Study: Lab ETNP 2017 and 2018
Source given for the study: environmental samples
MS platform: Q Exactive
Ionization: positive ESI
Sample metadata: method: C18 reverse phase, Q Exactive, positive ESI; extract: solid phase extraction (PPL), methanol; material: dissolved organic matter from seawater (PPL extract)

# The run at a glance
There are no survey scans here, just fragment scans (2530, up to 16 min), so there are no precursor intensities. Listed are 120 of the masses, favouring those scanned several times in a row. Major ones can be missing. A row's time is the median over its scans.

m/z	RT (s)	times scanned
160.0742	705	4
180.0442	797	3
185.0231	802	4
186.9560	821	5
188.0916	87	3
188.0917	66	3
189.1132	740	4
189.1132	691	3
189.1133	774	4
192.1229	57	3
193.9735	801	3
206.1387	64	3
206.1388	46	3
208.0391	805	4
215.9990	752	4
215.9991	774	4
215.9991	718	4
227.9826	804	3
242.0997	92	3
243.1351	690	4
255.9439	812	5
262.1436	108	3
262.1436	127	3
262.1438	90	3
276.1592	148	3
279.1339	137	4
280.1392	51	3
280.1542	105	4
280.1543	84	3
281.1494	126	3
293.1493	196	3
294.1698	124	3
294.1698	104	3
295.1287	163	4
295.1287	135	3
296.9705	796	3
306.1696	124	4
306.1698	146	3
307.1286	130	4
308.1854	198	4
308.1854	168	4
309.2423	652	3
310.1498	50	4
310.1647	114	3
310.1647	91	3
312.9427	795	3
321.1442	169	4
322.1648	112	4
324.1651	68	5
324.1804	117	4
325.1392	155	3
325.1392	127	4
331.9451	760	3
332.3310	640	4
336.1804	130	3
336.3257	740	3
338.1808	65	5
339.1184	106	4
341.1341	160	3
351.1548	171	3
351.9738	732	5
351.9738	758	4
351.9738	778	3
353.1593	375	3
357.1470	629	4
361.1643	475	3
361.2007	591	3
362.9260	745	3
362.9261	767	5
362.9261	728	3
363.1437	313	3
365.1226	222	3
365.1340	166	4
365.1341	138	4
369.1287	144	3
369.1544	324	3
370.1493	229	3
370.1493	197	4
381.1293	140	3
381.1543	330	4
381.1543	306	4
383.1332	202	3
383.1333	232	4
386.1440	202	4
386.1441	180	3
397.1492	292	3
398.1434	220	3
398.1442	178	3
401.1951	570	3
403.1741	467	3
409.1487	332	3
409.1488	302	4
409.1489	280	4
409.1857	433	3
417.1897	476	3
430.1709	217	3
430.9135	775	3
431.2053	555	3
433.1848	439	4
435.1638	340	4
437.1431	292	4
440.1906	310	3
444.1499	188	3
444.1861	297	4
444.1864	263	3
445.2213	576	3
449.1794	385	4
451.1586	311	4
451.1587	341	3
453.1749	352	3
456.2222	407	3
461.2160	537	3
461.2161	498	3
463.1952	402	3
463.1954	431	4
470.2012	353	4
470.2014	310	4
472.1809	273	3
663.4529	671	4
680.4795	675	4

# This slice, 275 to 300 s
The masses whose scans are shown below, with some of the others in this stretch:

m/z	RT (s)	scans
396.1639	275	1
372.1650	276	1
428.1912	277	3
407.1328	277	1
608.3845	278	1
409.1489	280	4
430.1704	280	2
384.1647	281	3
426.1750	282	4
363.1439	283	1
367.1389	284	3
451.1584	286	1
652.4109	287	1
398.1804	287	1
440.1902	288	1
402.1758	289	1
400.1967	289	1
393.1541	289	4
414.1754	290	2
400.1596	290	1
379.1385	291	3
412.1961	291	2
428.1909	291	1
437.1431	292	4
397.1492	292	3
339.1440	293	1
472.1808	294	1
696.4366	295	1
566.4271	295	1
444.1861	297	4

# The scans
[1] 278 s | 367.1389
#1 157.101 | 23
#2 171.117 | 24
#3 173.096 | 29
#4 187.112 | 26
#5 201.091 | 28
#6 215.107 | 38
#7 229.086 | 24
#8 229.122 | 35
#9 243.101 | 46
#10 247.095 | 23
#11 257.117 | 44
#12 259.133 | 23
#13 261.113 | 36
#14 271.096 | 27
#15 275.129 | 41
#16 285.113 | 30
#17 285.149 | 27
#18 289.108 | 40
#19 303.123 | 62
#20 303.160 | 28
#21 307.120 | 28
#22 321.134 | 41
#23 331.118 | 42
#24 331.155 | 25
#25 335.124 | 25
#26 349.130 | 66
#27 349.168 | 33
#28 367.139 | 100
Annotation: Ion C18H23O8+, likely [M+H]+ of C18H22O8; structure open. Confidence 0.93.
Peak formulas, by exact mass:
- 157.101 C12H13+
- 171.117 C13H15+
- 173.096 C12H13O+
- 187.112 C13H15O+
- 201.091 C13H13O2+
- 215.107 C14H15O2+
- 229.086 C14H13O3+
- 229.122 C15H17O2+
- 243.101 C15H15O3+
- 257.117 C16H17O3+
- 259.133 C16H19O3+
- 261.113 C15H17O4+
- 271.096 C16H15O4+
- 275.129 C16H19O4+
- 285.113 C17H17O4+
- 289.108 C16H17O5+
- 303.123 C17H19O5+
- 321.134 C17H21O6+
- 331.118 C18H19O6+
- 367.139 precursor

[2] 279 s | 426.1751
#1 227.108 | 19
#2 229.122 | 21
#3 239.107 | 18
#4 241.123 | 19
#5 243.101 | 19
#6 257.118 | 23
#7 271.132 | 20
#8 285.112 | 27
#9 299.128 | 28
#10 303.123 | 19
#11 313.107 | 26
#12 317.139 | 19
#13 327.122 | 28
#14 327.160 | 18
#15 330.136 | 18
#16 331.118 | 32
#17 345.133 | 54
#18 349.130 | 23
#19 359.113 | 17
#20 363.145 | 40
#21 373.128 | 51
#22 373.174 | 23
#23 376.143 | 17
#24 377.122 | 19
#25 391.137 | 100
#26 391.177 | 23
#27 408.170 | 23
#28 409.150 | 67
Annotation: Composition C20H28NO9+; not identified further. Confidence 1.00.
Peak formulas, by exact mass:
- 227.108 C15H15O2+
- 229.122 C15H17O2+
- 241.123 C16H17O2+
- 243.101 C15H15O3+
- 257.118 C16H17O3+
- 271.132 C17H19O3+
- 285.112 C17H17O4+
- 299.128 C18H19O4+
- 303.123 C17H19O5+
- 313.107 C18H17O5+
- 317.139 C18H21O5+
- 327.122 C19H19O5+
- 331.118 C18H19O6+
- 345.133 C19H21O6+
- 359.113 C19H19O7+
- 363.145 C19H23O7+
- 373.128 C20H21O7+
- 373.174 C17H27NO8+•
- 377.122 C19H21O8+
- 409.150 C20H25O9+

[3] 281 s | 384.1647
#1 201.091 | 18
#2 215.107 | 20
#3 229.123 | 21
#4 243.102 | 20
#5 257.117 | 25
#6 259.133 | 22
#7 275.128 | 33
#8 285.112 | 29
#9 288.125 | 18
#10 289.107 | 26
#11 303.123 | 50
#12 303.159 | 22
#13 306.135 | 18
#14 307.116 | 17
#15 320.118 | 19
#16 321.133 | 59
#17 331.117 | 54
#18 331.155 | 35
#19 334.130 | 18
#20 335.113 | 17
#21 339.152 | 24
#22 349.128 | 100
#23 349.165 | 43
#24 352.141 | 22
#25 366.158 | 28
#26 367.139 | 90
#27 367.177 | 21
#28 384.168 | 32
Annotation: Ion C18H26NO8+, likely [M+NH4]+ of C18H22O8; structure open. Confidence 0.97.
Peak formulas, by exact mass:
- 201.091 C13H13O2+
- 215.107 C14H15O2+
- 229.123 C15H17O2+
- 243.102 C15H15O3+
- 257.117 C16H17O3+
- 259.133 C16H19O3+
- 275.128 C16H19O4+
- 285.112 C17H17O4+
- 289.107 C16H17O5+
- 303.123 C17H19O5+
- 321.133 C17H21O6+
- 331.117 C18H19O6+
- 335.113 C17H19O7+
- 349.128 C18H21O7+
- 367.139 C18H23O8+
- 384.168 precursor

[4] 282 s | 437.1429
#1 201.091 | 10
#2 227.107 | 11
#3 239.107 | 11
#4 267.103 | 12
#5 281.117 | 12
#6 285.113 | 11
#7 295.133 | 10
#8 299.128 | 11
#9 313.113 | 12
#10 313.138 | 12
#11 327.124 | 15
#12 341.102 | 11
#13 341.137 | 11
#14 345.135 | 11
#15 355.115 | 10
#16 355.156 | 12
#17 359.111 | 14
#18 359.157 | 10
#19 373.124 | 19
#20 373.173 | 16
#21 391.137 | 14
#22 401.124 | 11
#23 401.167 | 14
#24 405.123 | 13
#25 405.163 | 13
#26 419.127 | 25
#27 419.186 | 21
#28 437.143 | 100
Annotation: Ion formula probably C19H26NaO10+. This ion alone may not settle the call. Confidence 0.58.
Peak formulas, by exact mass:
- 201.091 C13H13O2+
- 227.107 C15H15O2+
- 239.107 C16H15O2+
- 267.103 C17H15O3+
- 281.117 C18H17O3+
- 285.113 C17H17O4+
- 299.128 C18H19O4+
- 313.113 C11H21O10+
- 341.102 C19H17O6+
- 341.137 C18H22NaO5+
- 359.111 C17H20NaO7+
- 373.124 C18H22NaO7+
- 391.137 C18H24NaO8+
- 437.143 precursor

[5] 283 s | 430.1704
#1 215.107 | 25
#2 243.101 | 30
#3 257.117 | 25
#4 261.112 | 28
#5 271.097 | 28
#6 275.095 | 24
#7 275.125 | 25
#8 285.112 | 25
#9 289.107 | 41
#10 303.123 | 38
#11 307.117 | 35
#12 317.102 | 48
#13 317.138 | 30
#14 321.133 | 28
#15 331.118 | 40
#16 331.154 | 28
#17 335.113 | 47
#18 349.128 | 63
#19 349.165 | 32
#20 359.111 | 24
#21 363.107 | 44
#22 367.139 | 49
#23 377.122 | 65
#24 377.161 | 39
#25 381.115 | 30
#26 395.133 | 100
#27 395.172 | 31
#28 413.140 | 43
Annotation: Ion C19H28NO10+, likely [M+NH4]+ of C19H24O10; structure open. Confidence 0.98.
Peak formulas, by exact mass:
- 215.107 C14H15O2+
- 257.117 C16H17O3+
- 261.112 C15H17O4+
- 271.097 C16H15O4+
- 285.112 C17H17O4+
- 289.107 C16H17O5+
- 303.123 C17H19O5+
- 307.117 C16H19O6+
- 317.102 C17H17O6+
- 317.138 C18H21O5+
- 321.133 C17H21O6+
- 331.118 C18H19O6+
- 335.113 C17H19O7+
- 349.128 C18H21O7+
- 359.111 C19H19O7+
- 363.107 C18H19O8+
- 367.139 C18H23O8+
- 377.122 C19H21O8+
- 395.133 C19H23O9+

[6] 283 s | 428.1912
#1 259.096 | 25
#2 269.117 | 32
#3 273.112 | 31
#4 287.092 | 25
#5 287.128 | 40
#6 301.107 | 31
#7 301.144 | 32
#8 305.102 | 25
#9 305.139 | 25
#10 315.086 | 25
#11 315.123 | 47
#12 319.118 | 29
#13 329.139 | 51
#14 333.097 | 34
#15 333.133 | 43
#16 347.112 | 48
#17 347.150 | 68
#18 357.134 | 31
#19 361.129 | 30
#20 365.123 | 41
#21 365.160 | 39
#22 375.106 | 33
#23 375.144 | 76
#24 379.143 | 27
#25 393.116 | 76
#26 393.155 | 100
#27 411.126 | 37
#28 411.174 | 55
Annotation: Ion C20H30NO9+, likely [M+NH4]+ of C20H26O9; structure open. Confidence 0.99.
Peak formulas, by exact mass:
- 269.117 C17H17O3+
- 287.128 C17H19O4+
- 301.107 C17H17O5+
- 301.144 C18H21O4+
- 305.139 C17H21O5+
- 315.086 C17H15O6+
- 315.123 C18H19O5+
- 319.118 C17H19O6+
- 329.139 C19H21O5+
- 333.097 C17H17O7+
- 333.133 C18H21O6+
- 347.112 C18H19O7+
- 347.150 C19H23O6+
- 357.134 C20H21O6+
- 361.129 C19H21O7+
- 365.123 C18H21O8+
- 365.160 C19H25O7+
- 375.144 C20H23O7+
- 393.155 C20H25O8+

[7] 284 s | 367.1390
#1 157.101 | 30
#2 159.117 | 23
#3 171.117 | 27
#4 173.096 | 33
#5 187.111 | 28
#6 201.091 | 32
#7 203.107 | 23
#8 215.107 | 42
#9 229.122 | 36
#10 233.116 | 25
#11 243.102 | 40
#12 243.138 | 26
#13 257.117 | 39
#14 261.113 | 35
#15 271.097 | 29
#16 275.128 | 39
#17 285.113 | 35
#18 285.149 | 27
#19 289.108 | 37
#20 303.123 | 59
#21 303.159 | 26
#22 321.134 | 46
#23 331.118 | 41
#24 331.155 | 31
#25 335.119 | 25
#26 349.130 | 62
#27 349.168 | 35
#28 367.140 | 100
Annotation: Ion C18H23O8+, likely [M+H]+ of C18H22O8; structure open. Confidence 0.94.
Peak formulas, by exact mass:
- 157.101 C12H13+
- 159.117 C12H15+
- 171.117 C13H15+
- 173.096 C12H13O+
- 187.111 C13H15O+
- 201.091 C13H13O2+
- 203.107 C13H15O2+
- 215.107 C14H15O2+
- 229.122 C15H17O2+
- 243.102 C15H15O3+
- 243.138 C16H19O2+
- 257.117 C16H17O3+
- 261.113 C15H17O4+
- 271.097 C16H15O4+
- 275.128 C16H19O4+
- 285.113 C17H17O4+
- 289.108 C16H17O5+
- 303.123 C17H19O5+
- 321.134 C17H21O6+
- 331.118 C18H19O6+
- 367.140 precursor

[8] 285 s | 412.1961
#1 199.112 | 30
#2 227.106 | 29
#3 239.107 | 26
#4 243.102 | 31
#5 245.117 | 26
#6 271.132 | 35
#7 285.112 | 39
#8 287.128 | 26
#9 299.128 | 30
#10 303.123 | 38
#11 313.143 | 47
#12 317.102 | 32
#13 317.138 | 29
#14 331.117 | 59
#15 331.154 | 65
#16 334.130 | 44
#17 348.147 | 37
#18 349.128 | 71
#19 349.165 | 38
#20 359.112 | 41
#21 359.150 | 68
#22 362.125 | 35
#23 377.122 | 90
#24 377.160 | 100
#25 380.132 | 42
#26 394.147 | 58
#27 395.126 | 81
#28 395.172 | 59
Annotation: Ion C20H30NO8+, likely [M+NH4]+ of C20H26O8; structure open. Confidence 0.96.
Peak formulas, by exact mass:
- 199.112 C14H15O+
- 245.117 C15H17O3+
- 271.132 C17H19O3+
- 285.112 C17H17O4+
- 287.128 C17H19O4+
- 299.128 C18H19O4+
- 303.123 C17H19O5+
- 313.143 C19H21O4+
- 317.102 C17H17O6+
- 317.138 C18H21O5+
- 331.117 C18H19O6+
- 331.154 C19H23O5+
- 349.128 C18H21O7+
- 349.165 C19H25O6+
- 359.150 C20H23O6+
- 377.160 C20H25O7+

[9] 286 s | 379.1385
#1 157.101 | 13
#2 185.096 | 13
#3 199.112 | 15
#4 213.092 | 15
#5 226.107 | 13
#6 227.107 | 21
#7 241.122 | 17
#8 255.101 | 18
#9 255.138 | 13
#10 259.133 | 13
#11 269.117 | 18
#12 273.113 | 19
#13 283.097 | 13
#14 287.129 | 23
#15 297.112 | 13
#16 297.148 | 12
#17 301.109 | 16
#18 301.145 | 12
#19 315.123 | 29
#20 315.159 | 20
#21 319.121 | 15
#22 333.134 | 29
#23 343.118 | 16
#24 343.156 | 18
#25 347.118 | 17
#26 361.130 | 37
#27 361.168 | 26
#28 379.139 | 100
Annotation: Composition C19H23O8+; not identified further. Confidence 0.98.
Peak formulas, by exact mass:
- 157.101 C12H13+
- 185.096 C13H13O+
- 199.112 C14H15O+
- 213.092 C14H13O2+
- 227.107 C15H15O2+
- 241.122 C16H17O2+
- 255.101 C16H15O3+
- 255.138 C17H19O2+
- 259.133 C16H19O3+
- 269.117 C17H17O3+
- 273.113 C16H17O4+
- 283.097 C17H15O4+
- 287.129 C17H19O4+
- 297.112 C18H17O4+
- 315.123 C18H19O5+
- 333.134 C18H21O6+
- 343.118 C19H19O6+
- 361.130 C19H21O7+
- 379.139 precursor

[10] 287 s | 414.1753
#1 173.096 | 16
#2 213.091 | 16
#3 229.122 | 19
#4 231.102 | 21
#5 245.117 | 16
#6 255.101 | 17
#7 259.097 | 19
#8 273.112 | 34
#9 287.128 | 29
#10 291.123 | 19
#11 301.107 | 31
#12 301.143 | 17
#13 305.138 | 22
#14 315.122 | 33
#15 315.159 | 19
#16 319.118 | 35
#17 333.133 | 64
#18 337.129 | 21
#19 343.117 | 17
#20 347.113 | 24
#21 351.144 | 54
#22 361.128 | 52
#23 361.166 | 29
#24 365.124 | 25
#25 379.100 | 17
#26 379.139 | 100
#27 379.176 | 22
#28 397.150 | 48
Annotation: Ion C19H28NO9+, likely [M+NH4]+ of C19H24O9; structure open. Confidence 0.97.
Peak formulas, by exact mass:
- 173.096 C12H13O+
- 213.091 C14H13O2+
- 229.122 C15H17O2+
- 231.102 C14H15O3+
- 245.117 C15H17O3+
- 255.101 C16H15O3+
- 273.112 C16H17O4+
- 287.128 C17H19O4+
- 291.123 C16H19O5+
- 301.107 C17H17O5+
- 301.143 C18H21O4+
- 305.138 C17H21O5+
- 315.122 C18H19O5+
- 319.118 C17H19O6+
- 333.133 C18H21O6+
- 337.129 C17H21O7+
- 343.117 C19H19O6+
- 347.113 C18H19O7+
- 351.144 C18H23O7+
- 361.128 C19H21O7+
- 365.124 C18H21O8+
- 379.139 C19H23O8+
- 397.150 C19H25O9+

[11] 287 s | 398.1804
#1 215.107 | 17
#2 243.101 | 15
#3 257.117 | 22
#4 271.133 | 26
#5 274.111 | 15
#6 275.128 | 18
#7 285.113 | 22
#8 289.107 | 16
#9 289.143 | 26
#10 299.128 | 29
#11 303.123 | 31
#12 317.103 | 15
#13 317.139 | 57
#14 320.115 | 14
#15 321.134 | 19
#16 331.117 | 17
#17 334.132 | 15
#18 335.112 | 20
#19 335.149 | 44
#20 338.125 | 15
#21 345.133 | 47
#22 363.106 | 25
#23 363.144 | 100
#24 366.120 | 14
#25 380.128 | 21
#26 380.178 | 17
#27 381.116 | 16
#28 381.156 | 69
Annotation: Ion C19H28NO8+, likely [M+NH4]+ of C19H24O8; structure open. Confidence 0.98.
Peak formulas, by exact mass:
- 215.107 C14H15O2+
- 257.117 C16H17O3+
- 271.133 C17H19O3+
- 275.128 C16H19O4+
- 285.113 C17H17O4+
- 289.107 C16H17O5+
- 289.143 C17H21O4+
- 299.128 C18H19O4+
- 303.123 C17H19O5+
- 317.103 C17H17O6+
- 317.139 C18H21O5+
- 321.134 C17H21O6+
- 331.117 C18H19O6+
- 335.112 C17H19O7+
- 335.149 C18H23O6+
- 345.133 C19H21O6+
- 363.144 C19H23O7+

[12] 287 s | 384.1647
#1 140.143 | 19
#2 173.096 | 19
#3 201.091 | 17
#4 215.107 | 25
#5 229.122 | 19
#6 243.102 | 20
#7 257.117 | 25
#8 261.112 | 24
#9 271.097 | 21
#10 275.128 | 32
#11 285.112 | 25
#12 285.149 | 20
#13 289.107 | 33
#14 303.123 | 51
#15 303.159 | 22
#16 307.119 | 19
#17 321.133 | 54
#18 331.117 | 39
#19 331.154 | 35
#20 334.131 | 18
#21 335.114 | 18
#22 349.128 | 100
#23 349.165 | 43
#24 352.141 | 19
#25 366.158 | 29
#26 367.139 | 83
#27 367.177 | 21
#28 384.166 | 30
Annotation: Composition C18H26NO8+; not identified further. Confidence 1.00.
Peak formulas, by exact mass:
- 173.096 C12H13O+
- 201.091 C13H13O2+
- 215.107 C14H15O2+
- 229.122 C15H17O2+
- 243.102 C15H15O3+
- 257.117 C16H17O3+
- 261.112 C15H17O4+
- 271.097 C16H15O4+
- 275.128 C16H19O4+
- 285.112 C17H17O4+
- 289.107 C16H17O5+
- 303.123 C17H19O5+
- 321.133 C17H21O6+
- 331.117 C18H19O6+
- 349.128 C18H21O7+
- 367.139 C18H23O8+
- 384.166 precursor

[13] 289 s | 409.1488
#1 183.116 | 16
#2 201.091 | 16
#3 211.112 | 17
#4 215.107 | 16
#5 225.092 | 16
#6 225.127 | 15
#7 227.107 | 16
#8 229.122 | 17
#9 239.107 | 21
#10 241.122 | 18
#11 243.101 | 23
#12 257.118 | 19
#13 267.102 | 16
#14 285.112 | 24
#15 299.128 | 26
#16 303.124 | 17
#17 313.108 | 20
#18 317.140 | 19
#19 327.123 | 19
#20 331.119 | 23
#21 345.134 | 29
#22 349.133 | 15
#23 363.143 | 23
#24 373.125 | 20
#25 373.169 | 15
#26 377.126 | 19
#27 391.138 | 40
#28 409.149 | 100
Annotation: Composition C20H25O9+; not identified further. Confidence 1.00.
Peak formulas, by exact mass:
- 183.116 C14H15+
- 201.091 C13H13O2+
- 211.112 C15H15O+
- 215.107 C14H15O2+
- 225.127 C16H17O+
- 227.107 C15H15O2+
- 229.122 C15H17O2+
- 239.107 C16H15O2+
- 241.122 C16H17O2+
- 243.101 C15H15O3+
- 257.118 C16H17O3+
- 267.102 C17H15O3+
- 285.112 C17H17O4+
- 299.128 C18H19O4+
- 303.124 C17H19O5+
- 313.108 C18H17O5+
- 327.123 C19H19O5+
- 331.119 C18H19O6+
- 345.134 C19H21O6+
- 363.143 C19H23O7+
- 391.138 C20H23O8+
- 409.149 precursor

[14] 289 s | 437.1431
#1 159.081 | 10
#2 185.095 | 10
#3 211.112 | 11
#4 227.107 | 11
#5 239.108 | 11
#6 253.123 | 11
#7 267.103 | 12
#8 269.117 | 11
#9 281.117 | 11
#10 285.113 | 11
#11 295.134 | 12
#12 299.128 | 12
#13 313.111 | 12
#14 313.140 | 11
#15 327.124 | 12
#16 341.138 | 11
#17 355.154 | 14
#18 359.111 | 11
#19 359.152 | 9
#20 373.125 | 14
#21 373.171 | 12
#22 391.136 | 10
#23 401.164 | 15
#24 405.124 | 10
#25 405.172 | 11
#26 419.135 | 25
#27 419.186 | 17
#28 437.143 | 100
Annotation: Composition C21H25O10+; not identified further. May be an in-source fragment. Confidence 0.90.
Peak formulas, by exact mass:
- 159.081 C11H11O+
- 185.095 C13H13O+
- 211.112 C15H15O+
- 227.107 C15H15O2+
- 269.117 C17H17O3+
- 281.117 C18H17O3+
- 285.113 C17H17O4+
- 295.134 C19H19O3+
- 299.128 C18H19O4+
- 327.124 C19H19O5+
- 341.138 C20H21O5+
- 359.111 C19H19O7+
- 419.135 C21H23O9+
- 437.143 precursor

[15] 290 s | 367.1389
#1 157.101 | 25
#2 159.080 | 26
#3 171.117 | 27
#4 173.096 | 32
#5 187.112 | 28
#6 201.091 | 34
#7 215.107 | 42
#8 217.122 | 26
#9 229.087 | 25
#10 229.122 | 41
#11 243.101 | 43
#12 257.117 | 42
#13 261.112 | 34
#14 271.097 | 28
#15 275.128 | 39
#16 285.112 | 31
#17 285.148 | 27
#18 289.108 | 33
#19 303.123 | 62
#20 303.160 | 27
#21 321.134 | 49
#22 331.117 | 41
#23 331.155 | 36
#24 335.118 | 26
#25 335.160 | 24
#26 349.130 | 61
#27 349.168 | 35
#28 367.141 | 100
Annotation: Ion C18H23O8+, likely [M+H]+ of C18H22O8; structure open. Confidence 0.95.
Peak formulas, by exact mass:
- 157.101 C12H13+
- 159.080 C11H11O+
- 171.117 C13H15+
- 173.096 C12H13O+
- 187.112 C13H15O+
- 201.091 C13H13O2+
- 215.107 C14H15O2+
- 217.122 C14H17O2+
- 229.087 C14H13O3+
- 229.122 C15H17O2+
- 243.101 C15H15O3+
- 257.117 C16H17O3+
- 261.112 C15H17O4+
- 271.097 C16H15O4+
- 275.128 C16H19O4+
- 285.112 C17H17O4+
- 289.108 C16H17O5+
- 303.123 C17H19O5+
- 321.134 C17H21O6+
- 331.117 C18H19O6+
- 367.141 precursor

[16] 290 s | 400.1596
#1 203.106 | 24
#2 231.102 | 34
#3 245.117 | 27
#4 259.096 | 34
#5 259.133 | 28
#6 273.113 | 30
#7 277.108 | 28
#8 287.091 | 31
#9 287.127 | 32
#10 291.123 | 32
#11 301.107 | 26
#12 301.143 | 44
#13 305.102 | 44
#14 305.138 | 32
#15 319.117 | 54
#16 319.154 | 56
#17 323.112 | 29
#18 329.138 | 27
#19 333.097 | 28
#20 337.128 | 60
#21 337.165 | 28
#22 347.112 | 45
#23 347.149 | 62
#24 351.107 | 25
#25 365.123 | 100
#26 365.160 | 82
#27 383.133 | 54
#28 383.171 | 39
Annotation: Ion C18H26NO9+, likely [M+NH4]+ of C18H22O9; structure open. Confidence 0.99.
Peak formulas, by exact mass:
- 203.106 C13H15O2+
- 231.102 C14H15O3+
- 245.117 C15H17O3+
- 259.096 C15H15O4+
- 259.133 C16H19O3+
- 273.113 C16H17O4+
- 277.108 C15H17O5+
- 287.091 C16H15O5+
- 287.127 C17H19O4+
- 291.123 C16H19O5+
- 301.107 C17H17O5+
- 305.102 C16H17O6+
- 305.138 C17H21O5+
- 319.117 C17H19O6+
- 323.112 C16H19O7+
- 333.097 C17H17O7+
- 337.128 C17H21O7+
- 347.112 C18H19O7+
- 351.107 C17H19O8+
- 365.123 C18H21O8+
- 383.133 C18H23O9+

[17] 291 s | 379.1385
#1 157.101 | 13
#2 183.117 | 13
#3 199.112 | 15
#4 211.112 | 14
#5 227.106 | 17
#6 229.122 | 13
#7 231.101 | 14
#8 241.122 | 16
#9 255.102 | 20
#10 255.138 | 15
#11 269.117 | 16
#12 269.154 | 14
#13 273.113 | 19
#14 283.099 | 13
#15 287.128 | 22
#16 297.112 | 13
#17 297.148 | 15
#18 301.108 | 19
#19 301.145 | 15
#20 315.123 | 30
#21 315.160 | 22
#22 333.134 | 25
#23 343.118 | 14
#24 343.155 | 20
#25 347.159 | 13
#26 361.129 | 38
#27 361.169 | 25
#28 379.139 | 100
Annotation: Composition C19H23O8+; not identified further. Confidence 0.98.
Peak formulas, by exact mass:
- 157.101 C12H13+
- 183.117 C14H15+
- 199.112 C14H15O+
- 211.112 C15H15O+
- 227.106 C15H15O2+
- 229.122 C15H17O2+
- 231.101 C14H15O3+
- 241.122 C16H17O2+
- 255.102 C16H15O3+
- 255.138 C17H19O2+
- 269.117 C17H17O3+
- 273.113 C16H17O4+
- 287.128 C17H19O4+
- 297.112 C18H17O4+
- 301.108 C17H17O5+
- 315.123 C18H19O5+
- 333.134 C18H21O6+
- 343.118 C19H19O6+
- 361.129 C19H21O7+
- 379.139 precursor

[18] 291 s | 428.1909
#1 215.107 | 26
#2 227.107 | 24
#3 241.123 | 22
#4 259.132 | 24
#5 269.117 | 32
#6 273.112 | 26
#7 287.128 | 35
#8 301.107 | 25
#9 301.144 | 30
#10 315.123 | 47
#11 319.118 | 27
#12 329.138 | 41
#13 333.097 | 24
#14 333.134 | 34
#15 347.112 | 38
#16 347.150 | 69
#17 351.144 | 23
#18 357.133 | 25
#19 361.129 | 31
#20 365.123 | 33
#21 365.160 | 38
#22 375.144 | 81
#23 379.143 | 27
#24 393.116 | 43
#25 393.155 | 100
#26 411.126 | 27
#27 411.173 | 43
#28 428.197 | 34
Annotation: Ion C20H30NO9+, likely [M+NH4]+ of C20H26O9; structure open. Confidence 0.97.
Peak formulas, by exact mass:
- 215.107 C14H15O2+
- 227.107 C15H15O2+
- 269.117 C17H17O3+
- 287.128 C17H19O4+
- 301.107 C17H17O5+
- 301.144 C18H21O4+
- 315.123 C18H19O5+
- 319.118 C17H19O6+
- 329.138 C19H21O5+
- 333.097 C17H17O7+
- 333.134 C18H21O6+
- 347.112 C18H19O7+
- 347.150 C19H23O6+
- 351.144 C18H23O7+
- 357.133 C20H21O6+
- 361.129 C19H21O7+
- 365.123 C18H21O8+
- 365.160 C19H25O7+
- 375.144 C20H23O7+
- 393.155 C20H25O8+

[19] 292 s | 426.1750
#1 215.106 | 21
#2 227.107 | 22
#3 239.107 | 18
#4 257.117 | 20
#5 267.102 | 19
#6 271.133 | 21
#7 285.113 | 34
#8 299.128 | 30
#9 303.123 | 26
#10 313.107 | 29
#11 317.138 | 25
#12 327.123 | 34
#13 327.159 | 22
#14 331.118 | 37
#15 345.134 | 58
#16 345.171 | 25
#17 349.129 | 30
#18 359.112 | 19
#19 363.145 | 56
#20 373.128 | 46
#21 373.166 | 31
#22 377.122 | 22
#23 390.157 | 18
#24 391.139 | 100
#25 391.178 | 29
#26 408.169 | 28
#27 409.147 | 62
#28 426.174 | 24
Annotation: Ion C20H28NO9+, likely [M+NH4]+ of C20H24O9; structure open. Confidence 0.97.
Peak formulas, by exact mass:
- 215.106 C14H15O2+
- 227.107 C15H15O2+
- 257.117 C16H17O3+
- 267.102 C17H15O3+
- 271.133 C17H19O3+
- 285.113 C17H17O4+
- 299.128 C18H19O4+
- 303.123 C17H19O5+
- 313.107 C18H17O5+
- 317.138 C18H21O5+
- 327.123 C19H19O5+
- 331.118 C18H19O6+
- 345.134 C19H21O6+
- 349.129 C18H21O7+
- 359.112 C19H19O7+
- 363.145 C19H23O7+
- 373.128 C20H21O7+
- 377.122 C19H21O8+
- 391.139 C20H23O8+
- 426.174 precursor

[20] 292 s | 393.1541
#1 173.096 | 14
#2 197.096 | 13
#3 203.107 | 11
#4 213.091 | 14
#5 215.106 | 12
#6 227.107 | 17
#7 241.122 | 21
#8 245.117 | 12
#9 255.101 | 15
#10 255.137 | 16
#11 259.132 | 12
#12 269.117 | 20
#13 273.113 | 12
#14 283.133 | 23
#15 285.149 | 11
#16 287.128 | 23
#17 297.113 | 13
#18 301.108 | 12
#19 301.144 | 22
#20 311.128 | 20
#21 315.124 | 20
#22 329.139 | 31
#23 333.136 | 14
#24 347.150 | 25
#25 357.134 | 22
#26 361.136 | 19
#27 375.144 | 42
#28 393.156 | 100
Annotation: Composition C20H25O8+; not identified further. Confidence 1.00.
Peak formulas, by exact mass:
- 173.096 C12H13O+
- 197.096 C14H13O+
- 203.107 C13H15O2+
- 213.091 C14H13O2+
- 215.106 C14H15O2+
- 227.107 C15H15O2+
- 241.122 C16H17O2+
- 245.117 C15H17O3+
- 255.101 C16H15O3+
- 255.137 C17H19O2+
- 269.117 C17H17O3+
- 283.133 C18H19O3+
- 285.149 C18H21O3+
- 287.128 C17H19O4+
- 297.113 C18H17O4+
- 301.108 C17H17O5+
- 301.144 C18H21O4+
- 311.128 C19H19O4+
- 329.139 C19H21O5+
- 347.150 C19H23O6+
- 357.134 C20H21O6+
- 375.144 C20H23O7+
- 393.156 precursor

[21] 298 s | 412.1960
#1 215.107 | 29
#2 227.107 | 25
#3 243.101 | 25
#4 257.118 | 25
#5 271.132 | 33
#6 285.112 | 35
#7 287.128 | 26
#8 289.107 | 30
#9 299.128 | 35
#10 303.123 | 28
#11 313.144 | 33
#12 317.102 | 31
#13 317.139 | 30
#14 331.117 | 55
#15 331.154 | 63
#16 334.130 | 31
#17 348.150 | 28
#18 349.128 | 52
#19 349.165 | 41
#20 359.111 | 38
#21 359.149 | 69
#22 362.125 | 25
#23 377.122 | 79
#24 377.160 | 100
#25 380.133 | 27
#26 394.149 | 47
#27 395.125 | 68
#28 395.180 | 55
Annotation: Ion C20H30NO8+, likely [M+NH4]+ of C20H26O8; structure open. Confidence 0.95.
Peak formulas, by exact mass:
- 215.107 C14H15O2+
- 285.112 C17H17O4+
- 287.128 C17H19O4+
- 299.128 C18H19O4+
- 303.123 C17H19O5+
- 313.144 C19H21O4+
- 317.102 C17H17O6+
- 317.139 C18H21O5+
- 331.117 C18H19O6+
- 331.154 C19H23O5+
- 349.128 C18H21O7+
- 349.165 C19H25O6+
- 359.149 C20H23O6+
- 377.160 C20H25O7+

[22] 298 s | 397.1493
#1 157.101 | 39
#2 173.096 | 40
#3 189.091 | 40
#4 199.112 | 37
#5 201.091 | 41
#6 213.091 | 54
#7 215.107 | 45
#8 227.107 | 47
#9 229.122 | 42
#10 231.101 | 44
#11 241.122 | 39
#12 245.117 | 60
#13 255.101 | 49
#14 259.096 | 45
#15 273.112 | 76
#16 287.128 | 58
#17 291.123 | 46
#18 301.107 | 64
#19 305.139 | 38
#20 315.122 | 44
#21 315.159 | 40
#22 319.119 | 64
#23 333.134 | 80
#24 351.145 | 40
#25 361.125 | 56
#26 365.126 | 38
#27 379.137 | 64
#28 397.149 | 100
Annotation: Ion C19H25O9+, likely [M+H]+ of C19H24O9; structure open. Confidence 0.95.
Peak formulas, by exact mass:
- 157.101 C12H13+
- 173.096 C12H13O+
- 189.091 C12H13O2+
- 199.112 C14H15O+
- 201.091 C13H13O2+
- 213.091 C14H13O2+
- 215.107 C14H15O2+
- 227.107 C15H15O2+
- 229.122 C15H17O2+
- 231.101 C14H15O3+
- 241.122 C16H17O2+
- 245.117 C15H17O3+
- 255.101 C16H15O3+
- 259.096 C15H15O4+
- 273.112 C16H17O4+
- 287.128 C17H19O4+
- 291.123 C16H19O5+
- 301.107 C17H17O5+
- 305.139 C17H21O5+
- 315.122 C18H19O5+
- 333.134 C18H21O6+
- 351.145 C18H23O7+
- 397.149 precursor

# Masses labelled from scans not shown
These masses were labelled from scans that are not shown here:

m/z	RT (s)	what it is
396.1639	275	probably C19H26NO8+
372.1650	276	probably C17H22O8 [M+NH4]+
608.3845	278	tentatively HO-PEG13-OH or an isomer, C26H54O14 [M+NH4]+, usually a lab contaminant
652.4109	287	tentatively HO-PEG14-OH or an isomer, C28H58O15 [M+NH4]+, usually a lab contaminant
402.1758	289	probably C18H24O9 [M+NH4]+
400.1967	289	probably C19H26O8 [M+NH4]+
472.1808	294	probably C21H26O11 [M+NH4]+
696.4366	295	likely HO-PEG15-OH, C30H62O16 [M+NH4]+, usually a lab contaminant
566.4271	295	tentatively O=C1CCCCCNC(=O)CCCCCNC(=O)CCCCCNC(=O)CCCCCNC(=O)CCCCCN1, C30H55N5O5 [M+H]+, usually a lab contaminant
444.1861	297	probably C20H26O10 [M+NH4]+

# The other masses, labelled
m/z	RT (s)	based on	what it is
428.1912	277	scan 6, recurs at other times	probably C20H26O9 [M+NH4]+ (perhaps background, or a peak's tail)
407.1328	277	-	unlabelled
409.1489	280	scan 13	C20H25O9+
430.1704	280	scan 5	probably C19H24O10 [M+NH4]+
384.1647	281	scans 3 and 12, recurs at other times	probably C18H22O8 [M+NH4]+ (perhaps background, or a peak's tail)
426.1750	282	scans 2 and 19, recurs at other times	probably C20H24O9 [M+NH4]+ (perhaps background, or a peak's tail)
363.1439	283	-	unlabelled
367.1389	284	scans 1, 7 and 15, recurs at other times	probably C18H22O8 [M+H]+ (perhaps background, or a peak's tail)
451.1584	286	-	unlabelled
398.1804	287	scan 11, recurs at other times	probably C19H24O8 [M+NH4]+ (perhaps background, or a peak's tail)
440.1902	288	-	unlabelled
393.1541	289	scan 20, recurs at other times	C20H25O8+ (perhaps background, or a peak's tail)
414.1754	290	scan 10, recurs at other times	probably C19H24O9 [M+NH4]+ (perhaps background, or a peak's tail)
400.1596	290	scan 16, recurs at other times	probably C18H22O9 [M+NH4]+ (perhaps background, or a peak's tail)
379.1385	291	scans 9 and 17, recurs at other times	C19H23O8+ (perhaps background, or a peak's tail)
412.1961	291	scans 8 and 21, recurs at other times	probably C20H26O8 [M+NH4]+ (perhaps background, or a peak's tail)
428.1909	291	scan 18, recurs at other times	probably C20H26O9 [M+NH4]+ (perhaps background, or a peak's tail)
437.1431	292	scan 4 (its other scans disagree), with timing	tentatively C19H26NaO10+, though it may just be [M+H-H2O]+ of the molecule that gives 472.1808 (C21H26O11)
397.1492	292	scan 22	probably C19H24O9 [M+H]+
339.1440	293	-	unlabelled